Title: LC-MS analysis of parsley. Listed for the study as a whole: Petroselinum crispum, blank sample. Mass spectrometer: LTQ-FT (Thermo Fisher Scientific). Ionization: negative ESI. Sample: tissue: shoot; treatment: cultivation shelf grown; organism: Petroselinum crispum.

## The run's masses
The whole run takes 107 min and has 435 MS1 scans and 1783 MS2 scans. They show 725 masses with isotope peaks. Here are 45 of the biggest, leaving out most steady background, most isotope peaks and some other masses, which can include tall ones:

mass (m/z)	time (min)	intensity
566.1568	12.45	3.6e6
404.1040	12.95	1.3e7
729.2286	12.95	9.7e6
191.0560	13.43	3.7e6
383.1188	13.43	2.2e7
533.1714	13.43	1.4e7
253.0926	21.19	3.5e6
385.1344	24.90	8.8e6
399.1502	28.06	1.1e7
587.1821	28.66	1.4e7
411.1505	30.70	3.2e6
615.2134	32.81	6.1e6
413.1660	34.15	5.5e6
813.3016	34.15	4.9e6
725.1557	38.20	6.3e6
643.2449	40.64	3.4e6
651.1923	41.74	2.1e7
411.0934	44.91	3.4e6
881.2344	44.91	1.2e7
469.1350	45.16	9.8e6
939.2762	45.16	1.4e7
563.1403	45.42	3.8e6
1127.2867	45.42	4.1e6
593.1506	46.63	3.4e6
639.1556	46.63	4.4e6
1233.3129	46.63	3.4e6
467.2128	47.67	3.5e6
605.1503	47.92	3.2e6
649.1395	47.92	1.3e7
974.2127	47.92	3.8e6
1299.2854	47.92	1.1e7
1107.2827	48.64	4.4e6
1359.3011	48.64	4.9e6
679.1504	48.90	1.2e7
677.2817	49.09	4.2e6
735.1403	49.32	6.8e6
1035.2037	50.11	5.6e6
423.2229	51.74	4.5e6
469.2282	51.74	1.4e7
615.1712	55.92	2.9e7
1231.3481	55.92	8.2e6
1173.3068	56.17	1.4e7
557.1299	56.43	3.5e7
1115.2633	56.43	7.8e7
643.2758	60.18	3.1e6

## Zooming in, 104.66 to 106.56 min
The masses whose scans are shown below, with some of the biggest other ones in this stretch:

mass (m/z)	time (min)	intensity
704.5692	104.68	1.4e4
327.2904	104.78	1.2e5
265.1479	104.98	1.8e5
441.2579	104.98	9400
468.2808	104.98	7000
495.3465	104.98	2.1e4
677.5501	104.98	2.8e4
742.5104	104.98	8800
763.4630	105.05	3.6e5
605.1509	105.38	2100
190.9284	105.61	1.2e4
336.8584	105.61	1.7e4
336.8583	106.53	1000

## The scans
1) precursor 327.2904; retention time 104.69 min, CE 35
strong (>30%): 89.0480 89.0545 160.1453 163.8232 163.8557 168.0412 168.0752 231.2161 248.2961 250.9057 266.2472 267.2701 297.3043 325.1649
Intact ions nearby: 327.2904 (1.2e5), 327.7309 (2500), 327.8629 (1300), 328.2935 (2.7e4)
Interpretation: Ion formula probably C20H39O3-. Some main peaks are unassigned, so the spectrum may be mixed.

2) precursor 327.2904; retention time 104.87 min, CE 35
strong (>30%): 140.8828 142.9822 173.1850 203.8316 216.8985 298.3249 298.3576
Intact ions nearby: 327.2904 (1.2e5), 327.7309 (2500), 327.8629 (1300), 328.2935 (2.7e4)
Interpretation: The ion is C20H39O3-. Some main peaks are unassigned, so the spectrum may be mixed.

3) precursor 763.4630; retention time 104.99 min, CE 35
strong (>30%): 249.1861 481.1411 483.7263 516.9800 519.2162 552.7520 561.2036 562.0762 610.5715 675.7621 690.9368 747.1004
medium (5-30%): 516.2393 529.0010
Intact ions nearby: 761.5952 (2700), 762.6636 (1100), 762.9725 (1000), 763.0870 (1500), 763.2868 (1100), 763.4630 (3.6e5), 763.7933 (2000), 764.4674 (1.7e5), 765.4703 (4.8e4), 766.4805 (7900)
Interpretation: Ion formula probably C42H67O12-. Some main peaks are unassigned, so the spectrum may be mixed.

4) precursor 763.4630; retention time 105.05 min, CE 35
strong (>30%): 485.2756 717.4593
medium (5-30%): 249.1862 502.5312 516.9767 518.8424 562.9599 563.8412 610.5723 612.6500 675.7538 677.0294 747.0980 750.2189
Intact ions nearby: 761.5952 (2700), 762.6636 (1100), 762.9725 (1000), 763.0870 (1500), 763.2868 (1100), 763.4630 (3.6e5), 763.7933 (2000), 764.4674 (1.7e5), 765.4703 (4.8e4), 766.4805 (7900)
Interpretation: The ion is C42H67O12-. (p = 0.96).
Assigned peaks: m/z 249.1862 C16H25O2-; m/z 485.2756 C25H41O9-; m/z 717.4593 C41H65O10- (loss of CH2O2)

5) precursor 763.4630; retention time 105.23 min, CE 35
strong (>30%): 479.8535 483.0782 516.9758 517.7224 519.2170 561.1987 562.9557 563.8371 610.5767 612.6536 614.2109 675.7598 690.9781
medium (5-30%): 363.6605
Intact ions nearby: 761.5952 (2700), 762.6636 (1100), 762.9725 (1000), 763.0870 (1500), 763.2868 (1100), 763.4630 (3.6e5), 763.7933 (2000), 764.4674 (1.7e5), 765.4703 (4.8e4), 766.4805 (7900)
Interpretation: Ion formula probably C42H67O12-. Some main peaks are unassigned, so the spectrum may be mixed.

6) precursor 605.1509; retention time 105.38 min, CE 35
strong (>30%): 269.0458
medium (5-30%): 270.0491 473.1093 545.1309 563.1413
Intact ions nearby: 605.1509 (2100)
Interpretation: Likely formula C28H30O15 ([M-H]-, ion C28H29O15-). (p = 0.99).
Assigned peaks: m/z 269.0458 C15H9O5-; m/z 473.1093 C23H21O11-; m/z 545.1309 C26H25O13- (loss of C2H4O2); m/z 563.1413 C26H27O14- (loss of C2H2O)

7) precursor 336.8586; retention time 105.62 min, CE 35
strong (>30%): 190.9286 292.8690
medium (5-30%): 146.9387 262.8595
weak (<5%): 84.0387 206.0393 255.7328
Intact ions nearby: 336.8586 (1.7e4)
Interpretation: Reads as inorganic or metal-containing ion. (p = 0.80)

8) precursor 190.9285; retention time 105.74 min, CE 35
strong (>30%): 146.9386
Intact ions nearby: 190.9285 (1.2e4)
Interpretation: Reads as inorganic or metal-containing ion. (p = 0.65)

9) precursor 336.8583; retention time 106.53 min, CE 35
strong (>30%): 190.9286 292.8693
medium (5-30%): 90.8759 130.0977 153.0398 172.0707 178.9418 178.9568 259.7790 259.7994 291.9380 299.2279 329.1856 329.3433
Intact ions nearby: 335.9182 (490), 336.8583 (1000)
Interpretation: Reads as inorganic or metal-containing ion. (p = 0.65)

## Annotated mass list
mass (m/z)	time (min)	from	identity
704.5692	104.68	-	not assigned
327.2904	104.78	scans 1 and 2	tentatively C20H39O3- (the spectrum may be mixed)
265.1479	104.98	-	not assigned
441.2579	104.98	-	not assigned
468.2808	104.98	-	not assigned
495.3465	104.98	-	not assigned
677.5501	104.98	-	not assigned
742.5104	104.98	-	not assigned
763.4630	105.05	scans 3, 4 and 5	tentatively C42H67O12- (the spectrum may be mixed)
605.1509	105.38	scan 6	probably C28H30O15 [M-H]-
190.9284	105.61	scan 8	probably an inorganic or metal-containing ion
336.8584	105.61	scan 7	probably an inorganic or metal-containing ion
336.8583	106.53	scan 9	probably an inorganic or metal-containing ion